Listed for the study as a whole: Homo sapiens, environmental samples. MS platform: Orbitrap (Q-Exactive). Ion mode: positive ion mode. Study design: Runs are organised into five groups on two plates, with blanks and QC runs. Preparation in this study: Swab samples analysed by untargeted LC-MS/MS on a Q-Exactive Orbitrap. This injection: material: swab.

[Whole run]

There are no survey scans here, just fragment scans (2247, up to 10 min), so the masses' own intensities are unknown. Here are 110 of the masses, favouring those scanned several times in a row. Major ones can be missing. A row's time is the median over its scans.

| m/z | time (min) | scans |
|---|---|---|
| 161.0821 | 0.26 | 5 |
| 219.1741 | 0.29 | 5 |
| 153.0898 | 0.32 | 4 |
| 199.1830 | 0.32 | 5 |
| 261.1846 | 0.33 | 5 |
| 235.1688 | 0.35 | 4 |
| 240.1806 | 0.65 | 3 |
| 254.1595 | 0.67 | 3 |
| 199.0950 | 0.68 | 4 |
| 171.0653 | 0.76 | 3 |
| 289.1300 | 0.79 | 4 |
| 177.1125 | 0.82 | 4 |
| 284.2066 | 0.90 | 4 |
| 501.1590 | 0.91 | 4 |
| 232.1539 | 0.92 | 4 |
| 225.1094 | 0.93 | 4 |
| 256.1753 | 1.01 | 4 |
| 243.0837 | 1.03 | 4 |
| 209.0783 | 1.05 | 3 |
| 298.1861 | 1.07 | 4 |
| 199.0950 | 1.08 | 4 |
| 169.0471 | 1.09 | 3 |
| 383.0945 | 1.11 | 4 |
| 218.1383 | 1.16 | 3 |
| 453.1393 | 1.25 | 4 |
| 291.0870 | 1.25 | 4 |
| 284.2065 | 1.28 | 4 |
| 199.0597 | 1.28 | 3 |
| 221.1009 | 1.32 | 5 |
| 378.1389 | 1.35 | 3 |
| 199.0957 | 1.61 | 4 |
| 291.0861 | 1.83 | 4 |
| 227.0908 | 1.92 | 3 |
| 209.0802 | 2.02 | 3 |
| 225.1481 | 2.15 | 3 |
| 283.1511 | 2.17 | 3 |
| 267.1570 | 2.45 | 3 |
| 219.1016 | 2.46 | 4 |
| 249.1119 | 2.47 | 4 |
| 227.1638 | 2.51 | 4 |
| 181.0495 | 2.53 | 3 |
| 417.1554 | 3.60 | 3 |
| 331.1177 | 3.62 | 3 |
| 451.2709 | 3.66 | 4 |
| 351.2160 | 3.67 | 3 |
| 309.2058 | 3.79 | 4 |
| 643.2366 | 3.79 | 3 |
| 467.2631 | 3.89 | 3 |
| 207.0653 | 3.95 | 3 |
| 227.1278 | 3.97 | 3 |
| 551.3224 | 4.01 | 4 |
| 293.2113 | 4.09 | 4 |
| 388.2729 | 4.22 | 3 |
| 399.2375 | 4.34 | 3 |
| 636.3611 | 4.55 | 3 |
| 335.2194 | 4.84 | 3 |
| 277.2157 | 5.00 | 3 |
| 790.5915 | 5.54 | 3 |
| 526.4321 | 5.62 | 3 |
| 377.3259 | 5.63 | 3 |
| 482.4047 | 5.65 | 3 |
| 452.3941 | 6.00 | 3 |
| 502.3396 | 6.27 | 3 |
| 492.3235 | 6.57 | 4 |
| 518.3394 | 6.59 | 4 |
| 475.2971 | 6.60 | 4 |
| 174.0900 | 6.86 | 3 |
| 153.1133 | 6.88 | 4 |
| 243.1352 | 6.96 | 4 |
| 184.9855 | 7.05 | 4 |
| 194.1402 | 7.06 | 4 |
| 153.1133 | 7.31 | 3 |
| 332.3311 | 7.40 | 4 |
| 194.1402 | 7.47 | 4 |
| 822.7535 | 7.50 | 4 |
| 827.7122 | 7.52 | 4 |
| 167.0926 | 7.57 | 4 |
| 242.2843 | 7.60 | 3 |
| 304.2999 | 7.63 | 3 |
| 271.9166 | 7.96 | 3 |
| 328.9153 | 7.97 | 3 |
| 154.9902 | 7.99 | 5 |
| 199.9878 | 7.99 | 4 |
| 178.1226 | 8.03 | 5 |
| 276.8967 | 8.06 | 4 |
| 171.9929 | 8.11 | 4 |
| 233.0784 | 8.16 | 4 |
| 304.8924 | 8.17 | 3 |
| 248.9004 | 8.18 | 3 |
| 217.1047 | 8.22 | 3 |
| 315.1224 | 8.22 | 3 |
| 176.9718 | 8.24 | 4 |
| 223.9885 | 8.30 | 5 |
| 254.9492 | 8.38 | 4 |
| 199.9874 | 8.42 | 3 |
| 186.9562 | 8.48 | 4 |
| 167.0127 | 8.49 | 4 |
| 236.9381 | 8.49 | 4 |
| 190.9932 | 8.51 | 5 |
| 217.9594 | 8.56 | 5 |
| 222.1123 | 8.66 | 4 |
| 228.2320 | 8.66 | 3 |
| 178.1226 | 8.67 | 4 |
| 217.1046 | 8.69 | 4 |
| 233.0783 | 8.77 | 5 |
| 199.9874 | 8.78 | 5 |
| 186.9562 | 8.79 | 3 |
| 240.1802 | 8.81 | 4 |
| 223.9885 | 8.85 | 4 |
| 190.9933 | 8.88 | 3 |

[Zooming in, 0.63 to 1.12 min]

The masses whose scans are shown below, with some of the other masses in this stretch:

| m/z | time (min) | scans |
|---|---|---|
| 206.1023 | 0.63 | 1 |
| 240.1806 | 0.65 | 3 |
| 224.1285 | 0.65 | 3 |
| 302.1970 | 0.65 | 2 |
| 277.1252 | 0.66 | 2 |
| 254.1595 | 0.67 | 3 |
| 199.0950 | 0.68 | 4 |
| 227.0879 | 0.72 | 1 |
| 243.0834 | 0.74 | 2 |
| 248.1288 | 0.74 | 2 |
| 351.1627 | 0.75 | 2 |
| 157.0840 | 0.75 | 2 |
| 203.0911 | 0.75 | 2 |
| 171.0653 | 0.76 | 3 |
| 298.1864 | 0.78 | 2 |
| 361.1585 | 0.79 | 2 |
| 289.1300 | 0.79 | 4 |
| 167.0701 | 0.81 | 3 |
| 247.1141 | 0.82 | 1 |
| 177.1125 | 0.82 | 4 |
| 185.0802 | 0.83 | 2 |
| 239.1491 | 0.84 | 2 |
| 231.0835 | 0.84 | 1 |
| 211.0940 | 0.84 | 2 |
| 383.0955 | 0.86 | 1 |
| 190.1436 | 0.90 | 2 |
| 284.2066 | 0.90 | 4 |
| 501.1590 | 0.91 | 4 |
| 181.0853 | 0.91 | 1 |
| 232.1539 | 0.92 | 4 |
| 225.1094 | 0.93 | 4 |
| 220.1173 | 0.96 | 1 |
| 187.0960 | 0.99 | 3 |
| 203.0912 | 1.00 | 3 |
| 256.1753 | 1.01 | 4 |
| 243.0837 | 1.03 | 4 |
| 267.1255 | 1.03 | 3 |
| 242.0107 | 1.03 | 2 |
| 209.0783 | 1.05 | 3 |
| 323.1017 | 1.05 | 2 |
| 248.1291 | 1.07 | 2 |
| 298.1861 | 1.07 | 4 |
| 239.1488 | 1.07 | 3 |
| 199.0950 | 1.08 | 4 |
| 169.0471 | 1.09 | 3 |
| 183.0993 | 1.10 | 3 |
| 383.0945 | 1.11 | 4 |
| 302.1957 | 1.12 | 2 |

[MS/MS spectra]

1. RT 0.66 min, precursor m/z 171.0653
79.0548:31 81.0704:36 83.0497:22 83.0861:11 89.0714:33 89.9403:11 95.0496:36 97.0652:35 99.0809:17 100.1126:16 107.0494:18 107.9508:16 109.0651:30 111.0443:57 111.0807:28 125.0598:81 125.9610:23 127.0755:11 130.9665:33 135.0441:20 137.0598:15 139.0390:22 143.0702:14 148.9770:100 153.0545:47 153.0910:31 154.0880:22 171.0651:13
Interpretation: Likely formula C8H10O4 ([M+H]+, ion C8H11O4+). Confidence 0.78.
Fragment ions:
  79.0548 C6H7+ (loss of C2H4O4)
  81.0704 C6H9+ (loss of C2H2O4)
  83.0497 C5H7O+ (loss of C3H4O3)
  83.0861 C6H11+ (loss of C2O4)
  95.0496 C6H7O+ (loss of C2H4O3)
  97.0652 C6H9O+ (loss of C2H2O3)
  99.0809 C6H11O+ (loss of C2O3)
  107.0494 C7H7O+ (loss of CH2O2 + H2O)
  109.0651 C7H9O+ (loss of CH2O3)
  111.0443 C6H7O2+ (loss of C2H4O2)
  125.0598 C7H9O2+ (loss of CH2O2)
  127.0755 C7H11O2+ (loss of CO2)
  135.0441 C8H7O2+ (loss of 2 H2O)
  139.0390 C7H7O3+ (loss of CH4O)
  143.0702 C7H11O3+ (loss of CO)
  153.0545 C8H9O3+ (loss of H2O)
  171.0651 precursor

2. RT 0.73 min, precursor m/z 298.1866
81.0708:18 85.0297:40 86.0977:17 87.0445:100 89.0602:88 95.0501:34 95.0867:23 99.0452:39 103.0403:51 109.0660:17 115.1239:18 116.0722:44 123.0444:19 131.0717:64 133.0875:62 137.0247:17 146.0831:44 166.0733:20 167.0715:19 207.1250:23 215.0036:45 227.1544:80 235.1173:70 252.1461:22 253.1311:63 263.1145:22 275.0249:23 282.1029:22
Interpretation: Ion formula C12H28NO7+; adduct and structure open. A better scan would help confirm this.

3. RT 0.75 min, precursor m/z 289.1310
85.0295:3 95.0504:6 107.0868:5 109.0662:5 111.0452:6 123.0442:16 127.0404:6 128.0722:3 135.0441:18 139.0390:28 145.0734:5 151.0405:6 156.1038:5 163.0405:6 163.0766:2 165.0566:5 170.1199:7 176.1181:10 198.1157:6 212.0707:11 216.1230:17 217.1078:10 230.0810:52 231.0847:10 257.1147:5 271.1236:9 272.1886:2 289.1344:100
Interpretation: Ranked ion formulas (unconfirmed): C12H22N2O4P+ 0.52. Top candidate: [M+H]+ of C12H21N2O4P. By mass alone: 123.0442 C7H7O2+.

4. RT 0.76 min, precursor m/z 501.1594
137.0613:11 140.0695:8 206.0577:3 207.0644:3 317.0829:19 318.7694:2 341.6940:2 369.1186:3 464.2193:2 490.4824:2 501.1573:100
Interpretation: Tentative composition C20H30NaO13+. A better scan would help confirm this.

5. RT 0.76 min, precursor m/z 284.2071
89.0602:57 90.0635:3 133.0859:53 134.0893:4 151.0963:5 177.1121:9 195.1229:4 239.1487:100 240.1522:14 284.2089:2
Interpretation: [M+NH4]+ of C12H26O6; best candidate, uncertain: 3,6,9,12,15-Pentaoxaheptadecan-1-ol, CCOCCOCCOCCOCCOCCO. Confidence 0.55. Likely class: Organooxygen compounds.
Possible structures for C12H26O6 [M+NH4]+ (probability):
  3,6,9,12,15-Pentaoxaheptadecan-1-ol, CCOCCOCCOCCOCCOCCO, p=0.55
  other, p=0.45
Fragment ions:
  89.0602 C4H9O2+
  151.0963 C6H15O4+
  239.1487 C10H23O6+ (loss of C2H7N)
  284.2089 precursor

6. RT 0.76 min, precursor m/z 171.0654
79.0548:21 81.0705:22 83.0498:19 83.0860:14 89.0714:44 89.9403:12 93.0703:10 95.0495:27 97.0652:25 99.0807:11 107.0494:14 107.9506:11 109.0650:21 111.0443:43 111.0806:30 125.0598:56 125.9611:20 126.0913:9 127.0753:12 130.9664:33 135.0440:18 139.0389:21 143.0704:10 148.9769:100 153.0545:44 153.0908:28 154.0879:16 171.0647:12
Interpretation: Likely formula C8H10O4 ([M+H]+, ion C8H11O4+). Confidence 0.82.
Fragment ions:
  79.0548 C6H7+ (loss of C2H4O4)
  81.0705 C6H9+ (loss of C2H2O4)
  83.0498 C5H7O+ (loss of C3H4O3)
  83.0860 C6H11+ (loss of C2O4)
  93.0703 C7H9+ (loss of CH2O4)
  95.0495 C6H7O+ (loss of C2H4O3)
  97.0652 C6H9O+ (loss of C2H2O3)
  99.0807 C6H11O+ (loss of C2O3)
  107.0494 C7H7O+ (loss of CH2O2 + H2O)
  109.0650 C7H9O+ (loss of CH2O3)
  111.0443 C6H7O2+ (loss of C2H4O2)
  125.0598 C7H9O2+ (loss of CH2O2)
  127.0753 C7H11O2+ (loss of CO2)
  135.0440 C8H7O2+ (loss of 2 H2O)
  139.0389 C7H7O3+ (loss of CH4O)
  143.0704 C7H11O3+ (loss of CO)
  153.0545 C8H9O3+ (loss of H2O)
  171.0647 precursor

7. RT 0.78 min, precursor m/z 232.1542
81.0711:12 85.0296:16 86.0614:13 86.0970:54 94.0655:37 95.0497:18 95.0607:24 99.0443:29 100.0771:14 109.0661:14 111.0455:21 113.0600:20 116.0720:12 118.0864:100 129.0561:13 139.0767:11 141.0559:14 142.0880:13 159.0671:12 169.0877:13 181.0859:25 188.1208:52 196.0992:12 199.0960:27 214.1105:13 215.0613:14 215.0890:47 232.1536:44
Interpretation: Ion formula C11H22NO4+; adduct and structure open.

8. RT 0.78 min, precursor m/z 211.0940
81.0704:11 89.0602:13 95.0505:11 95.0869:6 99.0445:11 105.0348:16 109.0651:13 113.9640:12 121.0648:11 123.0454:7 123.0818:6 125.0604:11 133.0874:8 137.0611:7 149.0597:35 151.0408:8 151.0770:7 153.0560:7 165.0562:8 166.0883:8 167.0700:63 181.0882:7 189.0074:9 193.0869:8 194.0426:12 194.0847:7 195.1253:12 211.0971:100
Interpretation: By mass alone: 99.0445 C5H7O2+, 89.0602 C4H9O2+, 81.0704 C6H9+. Possible markers: 89.0602 (polyethylene glycol unit).

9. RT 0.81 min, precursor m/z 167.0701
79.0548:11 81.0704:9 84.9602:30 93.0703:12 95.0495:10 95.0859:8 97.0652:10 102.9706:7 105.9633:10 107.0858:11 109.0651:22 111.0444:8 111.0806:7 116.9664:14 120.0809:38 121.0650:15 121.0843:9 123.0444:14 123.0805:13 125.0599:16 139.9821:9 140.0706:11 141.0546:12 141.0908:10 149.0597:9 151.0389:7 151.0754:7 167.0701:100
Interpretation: Neutral losses: C2H2O to 125.0599, CO2 to 123.0805, CH2O2 to 121.0650, C2H2O3 to 93.0703. By mass alone: 125.0599 C7H9O2+, 123.0444 C7H7O2+, 121.0650 C8H9O+, 111.0806 C7H11O+, 111.0444 C6H7O2+, 109.0651 C7H9O+, 107.0858 C8H11+, 97.0652 C6H9O+, 95.0859 C7H11+, 95.0495 C6H7O+, 93.0703 C7H9+, 81.0704 C6H9+, 79.0548 C6H7+.

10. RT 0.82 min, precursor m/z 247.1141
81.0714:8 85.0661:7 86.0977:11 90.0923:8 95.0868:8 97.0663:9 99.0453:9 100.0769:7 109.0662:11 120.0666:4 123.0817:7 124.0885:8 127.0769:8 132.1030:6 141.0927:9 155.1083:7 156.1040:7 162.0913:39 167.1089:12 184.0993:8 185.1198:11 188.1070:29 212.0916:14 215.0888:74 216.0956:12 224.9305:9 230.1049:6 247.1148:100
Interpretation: Neutral losses: CH4O to 215.0888.

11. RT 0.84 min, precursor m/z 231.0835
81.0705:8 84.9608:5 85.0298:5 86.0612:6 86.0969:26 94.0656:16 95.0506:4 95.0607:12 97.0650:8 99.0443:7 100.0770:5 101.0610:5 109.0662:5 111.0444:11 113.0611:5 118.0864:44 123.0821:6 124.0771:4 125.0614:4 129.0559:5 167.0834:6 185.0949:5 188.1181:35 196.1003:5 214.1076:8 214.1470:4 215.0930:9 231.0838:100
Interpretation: By mass alone: 81.0705 C6H9+.

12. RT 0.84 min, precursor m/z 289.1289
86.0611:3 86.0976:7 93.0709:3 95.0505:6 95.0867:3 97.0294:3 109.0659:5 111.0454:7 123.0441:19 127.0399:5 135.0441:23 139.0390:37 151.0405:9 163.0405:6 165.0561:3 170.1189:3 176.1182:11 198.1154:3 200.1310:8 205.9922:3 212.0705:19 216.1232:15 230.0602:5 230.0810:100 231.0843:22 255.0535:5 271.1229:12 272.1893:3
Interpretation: Ranked ion formulas (unconfirmed): C14H17N4O3+ 0.38. By mass alone: 127.0399 C6H7O3+.

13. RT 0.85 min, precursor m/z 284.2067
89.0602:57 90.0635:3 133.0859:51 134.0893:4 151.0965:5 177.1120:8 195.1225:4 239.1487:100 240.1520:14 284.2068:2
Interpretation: [M+NH4]+ of C12H26O6; best candidate, uncertain: 3,6,9,12,15-Pentaoxaheptadecan-1-ol, CCOCCOCCOCCOCCOCCO. Confidence 0.55. Likely class: Organooxygen compounds.
Possible structures for C12H26O6 [M+NH4]+ (probability):
  3,6,9,12,15-Pentaoxaheptadecan-1-ol, CCOCCOCCOCCOCCOCCO, p=0.55
  other, p=0.45
Fragment ions:
  89.0602 C4H9O2+
  151.0965 C6H15O4+
  195.1225 C8H19O5+ (loss of C4H11NO)
  239.1487 C10H23O6+ (loss of C2H7N)
  284.2068 precursor

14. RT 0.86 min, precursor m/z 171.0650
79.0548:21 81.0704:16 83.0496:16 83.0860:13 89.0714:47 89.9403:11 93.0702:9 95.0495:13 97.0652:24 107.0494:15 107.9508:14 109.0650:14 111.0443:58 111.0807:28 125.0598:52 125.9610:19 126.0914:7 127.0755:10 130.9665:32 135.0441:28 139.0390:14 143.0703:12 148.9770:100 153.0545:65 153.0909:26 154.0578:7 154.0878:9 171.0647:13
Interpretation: Likely formula C8H10O4 ([M+H]+, ion C8H11O4+). Confidence 0.77.
Fragment ions:
  79.0548 C6H7+ (loss of C2H4O4)
  81.0704 C6H9+ (loss of C2H2O4)
  83.0496 C5H7O+ (loss of C3H4O3)
  83.0860 C6H11+ (loss of C2O4)
  93.0702 C7H9+ (loss of CH2O4)
  95.0495 C6H7O+ (loss of C2H4O3)
  97.0652 C6H9O+ (loss of C2H2O3)
  107.0494 C7H7O+ (loss of CH2O2 + H2O)
  109.0650 C7H9O+ (loss of CH2O3)
  111.0443 C6H7O2+ (loss of C2H4O2)
  125.0598 C7H9O2+ (loss of CH2O2)
  127.0755 C7H11O2+ (loss of CO2)
  135.0441 C8H7O2+ (loss of 2 H2O)
  139.0390 C7H7O3+ (loss of CH4O)
  143.0703 C7H11O3+ (loss of CO)
  153.0545 C8H9O3+ (loss of H2O)
  171.0647 precursor

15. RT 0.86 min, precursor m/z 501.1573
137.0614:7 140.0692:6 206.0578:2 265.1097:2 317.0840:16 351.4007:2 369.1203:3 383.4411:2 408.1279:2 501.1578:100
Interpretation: Tentative composition C20H30NaO13+. A better scan would help confirm this. Confidence 0.86.
Possible structures for C20H30O13 [M+Na]+ (probability):
  Kelampayoside A, COc1cc(OC2OC(COC3OCC(O)(CO)C3O)C(O)C(O)C2O)cc(OC)c1OC, p=0.14
  COc1cc(OC2OC(COC3OCC(O)C(O)C3O)C(O)C(O)C2O)cc(OC)c1OC, p=0.03
  other, p=0.83
Fragment ions:
  206.0578 C11H10O4+•
  317.0840 C11H18NaO9+
  369.1203 C17H21O9+
  408.1279 C16H24O12+•
  501.1578 precursor

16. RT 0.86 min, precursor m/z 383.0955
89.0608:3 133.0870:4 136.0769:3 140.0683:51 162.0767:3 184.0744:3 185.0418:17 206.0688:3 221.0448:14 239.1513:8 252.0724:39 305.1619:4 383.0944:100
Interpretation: Ion formula C15H20NaO10+; adduct and structure open.

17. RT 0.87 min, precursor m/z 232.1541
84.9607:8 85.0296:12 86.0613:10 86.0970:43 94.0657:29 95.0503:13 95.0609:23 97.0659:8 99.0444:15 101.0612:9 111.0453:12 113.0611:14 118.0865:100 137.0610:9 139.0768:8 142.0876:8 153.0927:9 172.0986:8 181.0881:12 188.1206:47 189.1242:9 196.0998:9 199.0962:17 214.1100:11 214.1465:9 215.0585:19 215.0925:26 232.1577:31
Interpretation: Ion formula C11H22NO4+; adduct and structure open.

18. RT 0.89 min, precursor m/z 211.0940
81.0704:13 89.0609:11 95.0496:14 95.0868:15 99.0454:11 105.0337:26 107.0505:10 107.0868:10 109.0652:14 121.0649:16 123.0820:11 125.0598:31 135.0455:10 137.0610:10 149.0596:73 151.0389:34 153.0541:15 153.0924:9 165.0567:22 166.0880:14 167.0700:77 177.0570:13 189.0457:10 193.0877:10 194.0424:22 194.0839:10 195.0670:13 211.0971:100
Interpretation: By mass alone: 81.0704 C6H9+.

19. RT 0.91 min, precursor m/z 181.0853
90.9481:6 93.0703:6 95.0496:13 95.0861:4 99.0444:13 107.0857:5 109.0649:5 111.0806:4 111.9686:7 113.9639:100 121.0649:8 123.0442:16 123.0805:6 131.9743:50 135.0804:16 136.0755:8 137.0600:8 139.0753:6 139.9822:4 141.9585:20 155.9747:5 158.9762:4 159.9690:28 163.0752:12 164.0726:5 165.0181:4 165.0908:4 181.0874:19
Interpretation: Tentative composition C10H13O3+. Some main peaks are unassigned, so the spectrum may be mixed.

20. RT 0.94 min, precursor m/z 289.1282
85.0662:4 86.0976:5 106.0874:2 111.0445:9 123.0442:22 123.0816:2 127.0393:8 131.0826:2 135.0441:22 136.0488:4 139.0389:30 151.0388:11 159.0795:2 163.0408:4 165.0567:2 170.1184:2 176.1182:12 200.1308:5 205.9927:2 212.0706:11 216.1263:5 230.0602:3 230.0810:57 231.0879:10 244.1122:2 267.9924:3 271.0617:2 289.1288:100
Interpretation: Likely formula C14H16N4O3 ([M+H]+, ion C14H17N4O3+). Confidence 0.75.
Fragment ions:
  111.0445 C6H7O2+
  123.0442 C7H7O2+
  127.0393 C6H7O3+
  135.0441 C8H7O2+
  139.0389 C7H7O3+
  151.0388 C8H7O3+
  176.1182 C10H14N3+
  212.0706 C13H10NO2+ (loss of CH7N3O)
  230.0810 C13H12NO3+ (loss of CH5N3)
  231.0879 C11H11N4O2+ (loss of C3H6O)
  289.1288 precursor

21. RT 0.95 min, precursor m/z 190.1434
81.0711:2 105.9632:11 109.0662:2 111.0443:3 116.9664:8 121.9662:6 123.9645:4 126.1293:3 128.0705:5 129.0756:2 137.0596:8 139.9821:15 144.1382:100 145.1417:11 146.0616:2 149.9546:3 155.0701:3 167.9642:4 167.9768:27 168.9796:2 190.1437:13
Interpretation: Likely formula C9H19NO3 ([M+H]+, ion C9H20NO3+). Confidence 0.98. Likely class: Carboxylic acids and derivatives.
Possible structures for C9H19NO3 [M+H]+ (probability):
  CCC(C)C(NC(C)CO)C(=O)O, p=0.10
  CC(C)CC(NC(C)CO)C(=O)O, p=0.04
  other, p=0.86
Fragment ions:
  128.0705 C6H10NO2+
  144.1382 C8H18NO+ (loss of CH2O2)
  190.1437 precursor

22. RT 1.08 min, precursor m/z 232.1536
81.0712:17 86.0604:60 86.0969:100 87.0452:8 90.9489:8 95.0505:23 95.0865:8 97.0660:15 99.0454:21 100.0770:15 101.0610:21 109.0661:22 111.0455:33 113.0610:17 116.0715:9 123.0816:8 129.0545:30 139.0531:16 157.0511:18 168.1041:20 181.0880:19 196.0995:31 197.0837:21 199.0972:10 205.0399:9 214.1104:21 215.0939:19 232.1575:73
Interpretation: Neutral losses: C6H10O4 to 86.0969. By mass alone: 116.0715 C5H10NO2+, 86.0969 C5H12N+, 86.0604 C4H8NO+. Possible markers: 86.0969 (leucine or isoleucine immonium).

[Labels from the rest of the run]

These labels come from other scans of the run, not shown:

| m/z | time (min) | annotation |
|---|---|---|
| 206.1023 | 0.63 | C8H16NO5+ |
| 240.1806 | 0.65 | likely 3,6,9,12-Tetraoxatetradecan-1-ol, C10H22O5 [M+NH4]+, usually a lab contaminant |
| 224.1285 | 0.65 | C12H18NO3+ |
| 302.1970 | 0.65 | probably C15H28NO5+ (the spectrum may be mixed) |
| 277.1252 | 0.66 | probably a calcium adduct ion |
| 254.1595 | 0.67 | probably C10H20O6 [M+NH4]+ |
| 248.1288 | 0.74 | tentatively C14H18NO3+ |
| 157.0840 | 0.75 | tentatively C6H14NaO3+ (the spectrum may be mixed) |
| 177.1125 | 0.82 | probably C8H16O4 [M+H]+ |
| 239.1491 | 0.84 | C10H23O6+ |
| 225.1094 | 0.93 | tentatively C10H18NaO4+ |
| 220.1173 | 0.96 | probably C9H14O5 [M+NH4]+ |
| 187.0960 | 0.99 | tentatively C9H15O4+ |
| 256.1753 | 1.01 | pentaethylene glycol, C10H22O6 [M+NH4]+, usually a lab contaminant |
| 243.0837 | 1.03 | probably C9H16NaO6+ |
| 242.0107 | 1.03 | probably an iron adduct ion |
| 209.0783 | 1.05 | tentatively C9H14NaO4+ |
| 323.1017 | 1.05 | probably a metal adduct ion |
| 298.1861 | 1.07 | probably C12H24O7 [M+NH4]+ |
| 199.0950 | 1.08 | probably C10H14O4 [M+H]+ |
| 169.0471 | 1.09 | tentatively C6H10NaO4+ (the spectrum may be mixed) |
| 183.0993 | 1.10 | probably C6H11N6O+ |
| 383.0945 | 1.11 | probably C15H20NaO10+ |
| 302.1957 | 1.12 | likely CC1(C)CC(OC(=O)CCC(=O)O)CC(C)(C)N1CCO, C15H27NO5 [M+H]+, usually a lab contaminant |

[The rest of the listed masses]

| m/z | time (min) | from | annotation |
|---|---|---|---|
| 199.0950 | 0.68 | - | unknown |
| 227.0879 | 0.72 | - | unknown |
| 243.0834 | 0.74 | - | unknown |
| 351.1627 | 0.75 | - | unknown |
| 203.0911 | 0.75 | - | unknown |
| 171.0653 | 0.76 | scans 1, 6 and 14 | probably C8H10O4 [M+H]+ |
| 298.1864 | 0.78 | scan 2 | probably C12H28NO7+ |
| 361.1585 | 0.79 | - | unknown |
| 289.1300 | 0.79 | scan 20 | probably C14H16N4O3 [M+H]+ |
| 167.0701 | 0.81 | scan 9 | unknown |
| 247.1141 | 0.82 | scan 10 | unknown |
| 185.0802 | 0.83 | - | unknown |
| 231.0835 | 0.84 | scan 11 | unknown |
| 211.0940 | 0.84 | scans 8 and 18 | unknown |
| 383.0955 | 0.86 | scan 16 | probably C15H20NaO10+ |
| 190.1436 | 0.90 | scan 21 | probably C9H19NO3 [M+H]+ |
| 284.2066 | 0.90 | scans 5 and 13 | tentatively 3,6,9,12,15-Pentaoxaheptadecan-1-ol, C12H26O6 [M+NH4]+, usually a lab contaminant |
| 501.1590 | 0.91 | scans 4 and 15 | tentatively C20H30NaO13+ |
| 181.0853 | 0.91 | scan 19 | tentatively C10H13O3+ (the spectrum may be mixed) |
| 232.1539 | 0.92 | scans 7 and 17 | probably C11H22NO4+ |
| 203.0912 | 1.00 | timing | probably [M+H]+ of the molecule that gives 220.1173 (C9H14O5) |
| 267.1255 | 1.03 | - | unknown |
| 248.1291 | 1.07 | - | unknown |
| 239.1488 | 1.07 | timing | probably [M+H]+ of the molecule that gives 256.1753 (pentaethylene glycol), usually a lab contaminant |

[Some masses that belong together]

- At 0.96 min, 2 masses probably come from one molecule, C9H14O5: 220.1173 [M+NH4]+ and 203.0912 [M+H]+.
- At 1.01 min, 2 masses probably come from one molecule, pentaethylene glycol (C10H22O6), usually a lab contaminant: 256.1753 [M+NH4]+ and 239.1488 [M+H]+.